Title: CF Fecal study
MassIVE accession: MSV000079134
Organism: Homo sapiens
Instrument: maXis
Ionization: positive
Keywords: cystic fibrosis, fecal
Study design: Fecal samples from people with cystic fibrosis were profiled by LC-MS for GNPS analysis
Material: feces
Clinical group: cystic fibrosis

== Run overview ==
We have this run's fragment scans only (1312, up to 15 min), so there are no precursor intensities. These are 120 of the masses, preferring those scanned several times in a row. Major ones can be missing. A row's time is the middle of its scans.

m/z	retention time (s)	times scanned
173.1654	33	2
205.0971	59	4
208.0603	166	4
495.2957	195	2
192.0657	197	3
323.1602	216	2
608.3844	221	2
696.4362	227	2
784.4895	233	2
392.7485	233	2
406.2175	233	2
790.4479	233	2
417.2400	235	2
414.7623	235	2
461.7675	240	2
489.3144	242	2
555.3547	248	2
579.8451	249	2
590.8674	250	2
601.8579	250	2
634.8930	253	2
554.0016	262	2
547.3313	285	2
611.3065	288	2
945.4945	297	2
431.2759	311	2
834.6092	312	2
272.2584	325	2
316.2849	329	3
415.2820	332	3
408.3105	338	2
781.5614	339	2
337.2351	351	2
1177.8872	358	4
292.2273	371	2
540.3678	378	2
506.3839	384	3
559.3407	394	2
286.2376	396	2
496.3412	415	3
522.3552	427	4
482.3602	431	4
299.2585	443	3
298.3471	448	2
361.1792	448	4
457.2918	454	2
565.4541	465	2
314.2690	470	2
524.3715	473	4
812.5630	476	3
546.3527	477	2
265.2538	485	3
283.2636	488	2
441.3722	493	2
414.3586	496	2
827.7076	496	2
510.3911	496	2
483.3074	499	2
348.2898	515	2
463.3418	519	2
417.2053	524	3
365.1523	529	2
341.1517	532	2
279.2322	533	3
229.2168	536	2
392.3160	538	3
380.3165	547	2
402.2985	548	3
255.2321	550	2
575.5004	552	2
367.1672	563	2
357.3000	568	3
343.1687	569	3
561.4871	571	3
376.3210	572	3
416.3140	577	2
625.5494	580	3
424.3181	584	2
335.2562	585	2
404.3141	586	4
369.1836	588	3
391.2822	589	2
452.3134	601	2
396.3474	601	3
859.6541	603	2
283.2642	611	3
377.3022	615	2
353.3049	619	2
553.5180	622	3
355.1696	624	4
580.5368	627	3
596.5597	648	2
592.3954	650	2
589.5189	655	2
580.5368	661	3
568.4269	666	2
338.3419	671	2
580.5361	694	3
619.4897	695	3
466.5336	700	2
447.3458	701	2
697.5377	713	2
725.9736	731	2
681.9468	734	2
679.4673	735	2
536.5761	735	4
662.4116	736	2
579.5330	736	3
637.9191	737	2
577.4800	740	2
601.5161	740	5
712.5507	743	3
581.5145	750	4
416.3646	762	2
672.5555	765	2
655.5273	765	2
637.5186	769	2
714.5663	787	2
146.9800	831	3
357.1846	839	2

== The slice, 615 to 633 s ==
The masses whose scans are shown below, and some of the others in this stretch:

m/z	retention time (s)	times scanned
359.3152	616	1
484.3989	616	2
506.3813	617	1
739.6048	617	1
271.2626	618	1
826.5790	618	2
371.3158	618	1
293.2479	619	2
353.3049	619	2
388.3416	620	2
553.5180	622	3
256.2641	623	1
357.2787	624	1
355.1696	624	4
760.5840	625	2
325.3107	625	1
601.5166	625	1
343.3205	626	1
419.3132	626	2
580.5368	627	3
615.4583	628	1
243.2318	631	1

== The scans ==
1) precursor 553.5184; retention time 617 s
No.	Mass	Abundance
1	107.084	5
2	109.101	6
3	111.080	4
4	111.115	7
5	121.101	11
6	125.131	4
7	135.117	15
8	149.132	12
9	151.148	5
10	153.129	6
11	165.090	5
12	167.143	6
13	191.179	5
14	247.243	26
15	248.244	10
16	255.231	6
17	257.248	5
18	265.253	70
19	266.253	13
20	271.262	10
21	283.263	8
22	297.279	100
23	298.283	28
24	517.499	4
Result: Ion formula C35H69O4+; adduct and structure open. Estimated probability 0.99. Class: Fatty Acyls.
Assigned peaks:
109.101: C8H13+
111.080: C7H11O+
121.101: C9H13+
135.117: C10H15+
149.132: C11H17+
151.148: C11H19+
167.143: C11H19O+
191.179: C14H23+
247.243: C18H31+
255.231: C16H31O2+
257.248: C16H33O2+
265.253: C18H33O+
271.262: C17H35O2+
283.263: C18H35O2+
297.279: C19H37O2+
517.499: C35H65O2+ loss of 2 H2O

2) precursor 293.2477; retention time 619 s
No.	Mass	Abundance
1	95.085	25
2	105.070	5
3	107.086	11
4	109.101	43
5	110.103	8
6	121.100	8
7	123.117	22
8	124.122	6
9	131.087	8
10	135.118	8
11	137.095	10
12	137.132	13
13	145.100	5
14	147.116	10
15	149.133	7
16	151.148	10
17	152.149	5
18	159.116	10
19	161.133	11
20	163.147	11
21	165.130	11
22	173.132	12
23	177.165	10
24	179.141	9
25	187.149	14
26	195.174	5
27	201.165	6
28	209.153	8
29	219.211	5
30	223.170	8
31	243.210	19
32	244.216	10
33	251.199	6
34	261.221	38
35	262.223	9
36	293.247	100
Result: A weak lead: FA 18:3 methyl ester, C19H32O2, [M+H]+. Estimated probability 0.65.
Assigned peaks:
95.085: C7H11+ loss of C12H22O2
105.070: C8H9+ loss of C11H24O2
107.086: C8H11+ loss of C11H22O2
109.101: C8H13+ loss of C11H20O2
121.100: C9H13+ loss of C10H20O2
123.117: C9H15+ loss of C10H18O2
137.095: C9H13O+ loss of C10H20O
137.132: C10H17+ loss of C9H16O2
147.116: C11H15+ loss of C8H18O2
149.133: C11H17+ loss of C8H16O2
151.148: C11H19+ loss of C8H14O2
159.116: C12H15+
161.133: C12H17+ loss of C7H16O2
163.147: C12H19+ loss of C7H14O2
177.165: C13H21+ loss of C6H12O2
195.174: C13H23O+ loss of C6H10O
209.153: C13H21O2+ loss of C6H12
219.211: C16H27+ loss of C3H6O2
223.170: C14H23O2+ loss of C5H10
243.210: C18H27+
251.199: C16H27O2+ loss of C3H6
261.221: C18H29O+ loss of CH4O
293.247: C19H33O2+ (precursor)

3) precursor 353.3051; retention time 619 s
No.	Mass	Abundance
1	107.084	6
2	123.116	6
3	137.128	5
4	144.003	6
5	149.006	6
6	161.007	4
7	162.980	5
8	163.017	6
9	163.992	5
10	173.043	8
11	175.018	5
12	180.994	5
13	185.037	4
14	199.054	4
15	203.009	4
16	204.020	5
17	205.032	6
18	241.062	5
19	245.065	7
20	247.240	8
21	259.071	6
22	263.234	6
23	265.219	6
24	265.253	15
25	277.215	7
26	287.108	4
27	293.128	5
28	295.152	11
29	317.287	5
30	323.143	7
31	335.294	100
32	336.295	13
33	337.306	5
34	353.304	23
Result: Ion formula C22H41O3+; adduct and structure open. Estimated probability 0.92.
Assigned peaks:
265.253: C18H33O+ loss of C4H8O2
335.294: C22H39O2+ loss of H2O
353.304: C22H41O3+ (precursor)

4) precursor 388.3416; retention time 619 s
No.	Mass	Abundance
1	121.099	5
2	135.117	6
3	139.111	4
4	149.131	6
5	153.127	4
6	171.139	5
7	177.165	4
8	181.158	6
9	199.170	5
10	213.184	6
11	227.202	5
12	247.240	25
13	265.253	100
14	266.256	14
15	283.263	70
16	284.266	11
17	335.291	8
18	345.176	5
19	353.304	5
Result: Ion formula C22H46NO4+; adduct and structure open. Much of the strong signal is not assigned to this ion.

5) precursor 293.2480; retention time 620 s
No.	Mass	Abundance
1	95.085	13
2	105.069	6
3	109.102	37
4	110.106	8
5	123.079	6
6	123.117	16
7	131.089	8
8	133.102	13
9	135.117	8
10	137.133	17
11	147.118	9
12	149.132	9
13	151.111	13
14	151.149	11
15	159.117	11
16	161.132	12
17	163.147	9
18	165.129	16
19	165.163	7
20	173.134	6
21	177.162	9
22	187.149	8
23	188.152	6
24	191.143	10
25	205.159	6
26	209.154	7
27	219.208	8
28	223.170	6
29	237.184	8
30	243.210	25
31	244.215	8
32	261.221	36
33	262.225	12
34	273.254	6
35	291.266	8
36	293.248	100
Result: Ion formula C19H33O2+; adduct and structure open. Estimated probability 1.00.
Assigned peaks:
95.085: C7H11+ loss of C12H22O2
123.117: C9H15+ loss of C10H18O2
133.102: C10H13+ loss of C9H20O2
135.117: C10H15+ loss of C9H18O2
137.133: C10H17+ loss of C9H16O2
149.132: C11H17+ loss of C8H16O2
151.149: C11H19+ loss of C8H14O2
159.117: C12H15+
161.132: C12H17+ loss of C7H16O2
165.163: C12H21+ loss of C7H12O2
191.143: C13H19O+ loss of C6H14O
205.159: C14H21O+ loss of C5H12O
209.154: C13H21O2+ loss of C6H12
223.170: C14H23O2+ loss of C5H10
237.184: C15H25O2+ loss of C4H8
243.210: C18H27+
261.221: C18H29O+ loss of CH4O
293.248: C19H33O2+ (precursor)

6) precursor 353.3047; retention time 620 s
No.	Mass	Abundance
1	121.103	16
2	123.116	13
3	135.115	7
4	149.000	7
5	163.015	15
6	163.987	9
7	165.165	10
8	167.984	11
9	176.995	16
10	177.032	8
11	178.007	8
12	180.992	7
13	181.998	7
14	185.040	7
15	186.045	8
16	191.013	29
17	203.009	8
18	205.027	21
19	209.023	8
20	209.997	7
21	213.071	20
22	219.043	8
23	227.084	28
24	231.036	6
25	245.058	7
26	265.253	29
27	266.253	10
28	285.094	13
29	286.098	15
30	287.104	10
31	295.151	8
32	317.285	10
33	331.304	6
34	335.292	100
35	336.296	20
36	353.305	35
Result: Ion formula C22H41O3+; adduct and structure open.

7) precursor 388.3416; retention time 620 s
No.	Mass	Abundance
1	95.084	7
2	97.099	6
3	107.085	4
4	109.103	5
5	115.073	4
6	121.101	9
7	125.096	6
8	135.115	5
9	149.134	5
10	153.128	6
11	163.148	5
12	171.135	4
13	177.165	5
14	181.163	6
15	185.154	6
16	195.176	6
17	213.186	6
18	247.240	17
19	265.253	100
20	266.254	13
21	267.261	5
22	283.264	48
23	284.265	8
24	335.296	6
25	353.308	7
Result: Ion formula C22H46NO4+; adduct and structure open. Much of the strong signal is not assigned to this ion.

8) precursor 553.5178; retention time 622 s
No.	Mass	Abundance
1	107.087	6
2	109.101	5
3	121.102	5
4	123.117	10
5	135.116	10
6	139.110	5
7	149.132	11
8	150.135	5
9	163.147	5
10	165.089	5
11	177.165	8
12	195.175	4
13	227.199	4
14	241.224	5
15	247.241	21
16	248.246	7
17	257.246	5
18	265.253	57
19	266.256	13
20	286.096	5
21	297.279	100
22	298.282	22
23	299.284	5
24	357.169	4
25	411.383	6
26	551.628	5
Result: Ion formula C35H69O4+; adduct and structure open. Estimated probability 0.99. Class: Fatty Acyls.
Assigned peaks:
109.101: C8H13+
123.117: C9H15+
135.116: C10H15+
149.132: C11H17+
177.165: C13H21+
195.175: C13H23O+
247.241: C18H31+
257.246: C16H33O2+
265.253: C18H33O+
297.279: C19H37O2+
411.383: C26H51O3+ loss of C9H18O

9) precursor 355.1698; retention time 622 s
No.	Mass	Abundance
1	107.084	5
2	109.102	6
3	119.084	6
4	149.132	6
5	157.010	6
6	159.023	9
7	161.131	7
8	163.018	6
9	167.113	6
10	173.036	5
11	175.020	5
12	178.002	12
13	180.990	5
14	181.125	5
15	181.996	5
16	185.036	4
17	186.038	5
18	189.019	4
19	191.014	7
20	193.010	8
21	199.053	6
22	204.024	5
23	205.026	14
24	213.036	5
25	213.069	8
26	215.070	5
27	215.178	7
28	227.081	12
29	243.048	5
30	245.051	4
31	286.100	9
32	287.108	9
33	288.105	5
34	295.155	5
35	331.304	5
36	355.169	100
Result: Mass differences fit C5H8 to 287.108. By mass alone: 149.132 C11H17+, 109.102 C8H13+.

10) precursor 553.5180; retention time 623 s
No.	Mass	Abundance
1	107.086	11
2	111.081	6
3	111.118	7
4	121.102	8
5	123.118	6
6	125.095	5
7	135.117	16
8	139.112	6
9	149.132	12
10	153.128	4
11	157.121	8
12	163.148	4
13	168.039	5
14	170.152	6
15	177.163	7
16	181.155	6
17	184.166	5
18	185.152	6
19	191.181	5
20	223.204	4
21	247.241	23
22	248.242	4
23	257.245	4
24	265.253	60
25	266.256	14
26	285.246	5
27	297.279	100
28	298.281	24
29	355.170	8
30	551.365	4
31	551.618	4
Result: Ion formula C35H69O4+; adduct and structure open. Estimated probability 0.99. Class: Fatty Acyls.
Assigned peaks:
107.086: C8H11+
111.081: C7H11O+
121.102: C9H13+
123.118: C9H15+
125.095: C8H13O+
135.117: C10H15+
139.112: C9H15O+
149.132: C11H17+
153.128: C10H17O+
163.148: C12H19+
177.163: C13H21+
223.204: C15H27O+
247.241: C18H31+
265.253: C18H33O+
297.279: C19H37O2+

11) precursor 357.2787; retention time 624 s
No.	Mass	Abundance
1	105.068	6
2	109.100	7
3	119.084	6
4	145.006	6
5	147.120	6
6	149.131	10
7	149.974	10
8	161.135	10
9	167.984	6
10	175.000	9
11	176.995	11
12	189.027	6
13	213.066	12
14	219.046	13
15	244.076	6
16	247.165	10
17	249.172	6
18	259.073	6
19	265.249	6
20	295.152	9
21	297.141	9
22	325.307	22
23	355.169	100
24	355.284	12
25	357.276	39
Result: Ion formula C24H37O2+; adduct and structure open. This scan alone may not settle the call. Much of the strong signal is not assigned to this ion.

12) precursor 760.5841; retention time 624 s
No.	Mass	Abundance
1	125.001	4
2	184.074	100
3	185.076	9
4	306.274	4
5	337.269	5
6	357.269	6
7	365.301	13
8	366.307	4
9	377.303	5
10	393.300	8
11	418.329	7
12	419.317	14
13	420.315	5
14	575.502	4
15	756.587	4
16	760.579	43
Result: Lipid: PC 34:1 (C42H82NO8P, [M+H]+). Only the total of carbons and double bonds is known.
Assigned peaks:
125.001: C2H6O4P+
184.074: C5H15NO4P+
377.303: C24H41O3+
393.300: C24H41O4+
575.502: C37H67O4+
760.579: C42H83NO8P+ (precursor)

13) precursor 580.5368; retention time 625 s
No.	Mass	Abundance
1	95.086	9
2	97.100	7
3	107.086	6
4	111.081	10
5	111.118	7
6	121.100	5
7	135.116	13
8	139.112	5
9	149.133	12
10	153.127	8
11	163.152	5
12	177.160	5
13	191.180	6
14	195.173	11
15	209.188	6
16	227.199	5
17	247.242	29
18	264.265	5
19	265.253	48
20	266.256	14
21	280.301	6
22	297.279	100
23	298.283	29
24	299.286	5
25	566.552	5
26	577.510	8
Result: By mass alone: 149.133 C11H17+, 107.086 C8H11+, 97.100 C7H13+, 95.086 C7H11+.

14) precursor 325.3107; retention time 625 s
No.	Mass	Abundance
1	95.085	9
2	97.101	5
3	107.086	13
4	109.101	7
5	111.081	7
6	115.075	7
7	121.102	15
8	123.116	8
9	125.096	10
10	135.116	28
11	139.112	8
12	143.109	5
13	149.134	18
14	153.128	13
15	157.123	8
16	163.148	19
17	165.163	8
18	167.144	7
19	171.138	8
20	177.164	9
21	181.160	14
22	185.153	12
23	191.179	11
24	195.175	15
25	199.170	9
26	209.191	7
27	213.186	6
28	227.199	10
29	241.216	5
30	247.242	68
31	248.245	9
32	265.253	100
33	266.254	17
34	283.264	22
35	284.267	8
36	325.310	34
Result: Ion formula C21H41O2+; adduct and structure open. Estimated probability 0.97. Class: Fatty Acyls.
Assigned peaks:
95.085: C7H11+
97.101: C7H13+
107.086: C8H11+
109.101: C8H13+
111.081: C7H11O+
115.075: C6H11O2+
121.102: C9H13+
123.116: C9H15+
125.096: C8H13O+
135.116: C10H15+
139.112: C9H15O+ loss of C12H26O
153.128: C10H17O+ loss of C11H24O
163.148: C12H19+
165.163: C12H21+ loss of C9H20O2
167.144: C11H19O+ loss of C10H22O
171.138: C10H19O2+ loss of C11H22
177.164: C13H21+
181.160: C12H21O+ loss of C9H20O
185.153: C11H21O2+ loss of C10H20
195.175: C13H23O+ loss of C8H18O
199.170: C12H23O2+ loss of C9H18
209.191: C14H25O+ loss of C7H16O
227.199: C14H27O2+ loss of C7H14
241.216: C15H29O2+ loss of C6H12
247.242: C18H31+
265.253: C18H33O+ loss of C3H8O
283.264: C18H35O2+ loss of C3H6
325.310: C21H41O2+ (precursor)

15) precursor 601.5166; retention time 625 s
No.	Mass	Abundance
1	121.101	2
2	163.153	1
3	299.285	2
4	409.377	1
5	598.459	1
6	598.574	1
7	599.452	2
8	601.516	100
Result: Ion formula C37H70NaO4+; adduct and structure open. This ion alone may not settle the call.

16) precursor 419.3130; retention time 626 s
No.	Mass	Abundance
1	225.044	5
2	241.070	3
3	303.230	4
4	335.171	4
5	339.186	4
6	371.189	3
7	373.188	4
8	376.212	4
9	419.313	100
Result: Best ion formula, uncertain: C26H43O4+. May be an in-source fragment.

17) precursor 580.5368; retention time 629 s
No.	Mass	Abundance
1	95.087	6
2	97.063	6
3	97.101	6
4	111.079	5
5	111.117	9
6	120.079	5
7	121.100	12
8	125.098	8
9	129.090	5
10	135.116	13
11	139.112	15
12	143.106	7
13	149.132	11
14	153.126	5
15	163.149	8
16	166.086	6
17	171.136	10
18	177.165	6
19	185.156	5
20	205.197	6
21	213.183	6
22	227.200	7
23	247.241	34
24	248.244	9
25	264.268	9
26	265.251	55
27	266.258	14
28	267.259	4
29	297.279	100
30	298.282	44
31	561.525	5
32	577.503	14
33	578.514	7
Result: By mass alone: 163.149 C12H19+, 149.132 C11H17+, 135.116 C10H15+, 111.117 C8H15+, 97.101 C7H13+.

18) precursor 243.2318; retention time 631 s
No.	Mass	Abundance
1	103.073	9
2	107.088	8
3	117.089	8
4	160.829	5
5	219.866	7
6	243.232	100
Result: C15H31O2+; most likely C15H30O2 as [M+H]+. No structure assigned.

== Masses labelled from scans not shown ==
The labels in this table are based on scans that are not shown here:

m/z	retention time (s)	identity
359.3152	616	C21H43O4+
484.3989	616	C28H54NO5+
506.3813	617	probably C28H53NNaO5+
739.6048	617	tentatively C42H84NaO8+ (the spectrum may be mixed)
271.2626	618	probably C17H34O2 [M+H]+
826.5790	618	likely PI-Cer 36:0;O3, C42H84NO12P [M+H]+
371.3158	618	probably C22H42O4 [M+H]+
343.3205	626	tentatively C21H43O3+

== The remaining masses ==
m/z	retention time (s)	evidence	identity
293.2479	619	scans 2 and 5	tentatively FA 18:3 methyl ester, C19H32O2 [M+H]+
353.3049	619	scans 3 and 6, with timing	probably [M+H-H2O]+ of the molecule that gives 371.3158 (C22H42O4)
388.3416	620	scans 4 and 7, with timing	probably [M+NH4]+ of the molecule that gives 371.3158 (C22H42O4)
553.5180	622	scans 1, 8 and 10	C35H69O4+
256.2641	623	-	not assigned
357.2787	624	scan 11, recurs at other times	probably C24H37O2+ (the spectrum may be mixed) (perhaps background, or a peak's tail)
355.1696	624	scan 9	not assigned
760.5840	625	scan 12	PC 34:1, C42H82NO8P [M+H]+
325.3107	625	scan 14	C21H41O2+
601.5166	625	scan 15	probably C37H70NaO4+
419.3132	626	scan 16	tentatively C26H43O4+
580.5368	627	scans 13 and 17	not assigned
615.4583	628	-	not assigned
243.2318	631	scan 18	probably C15H30O2 [M+H]+

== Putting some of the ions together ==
- At 618 s, 3 masses probably come from one molecule, C22H42O4: 371.3158 [M+H]+, 388.3416 [M+NH4]+ and 353.3049 [M+H-H2O]+.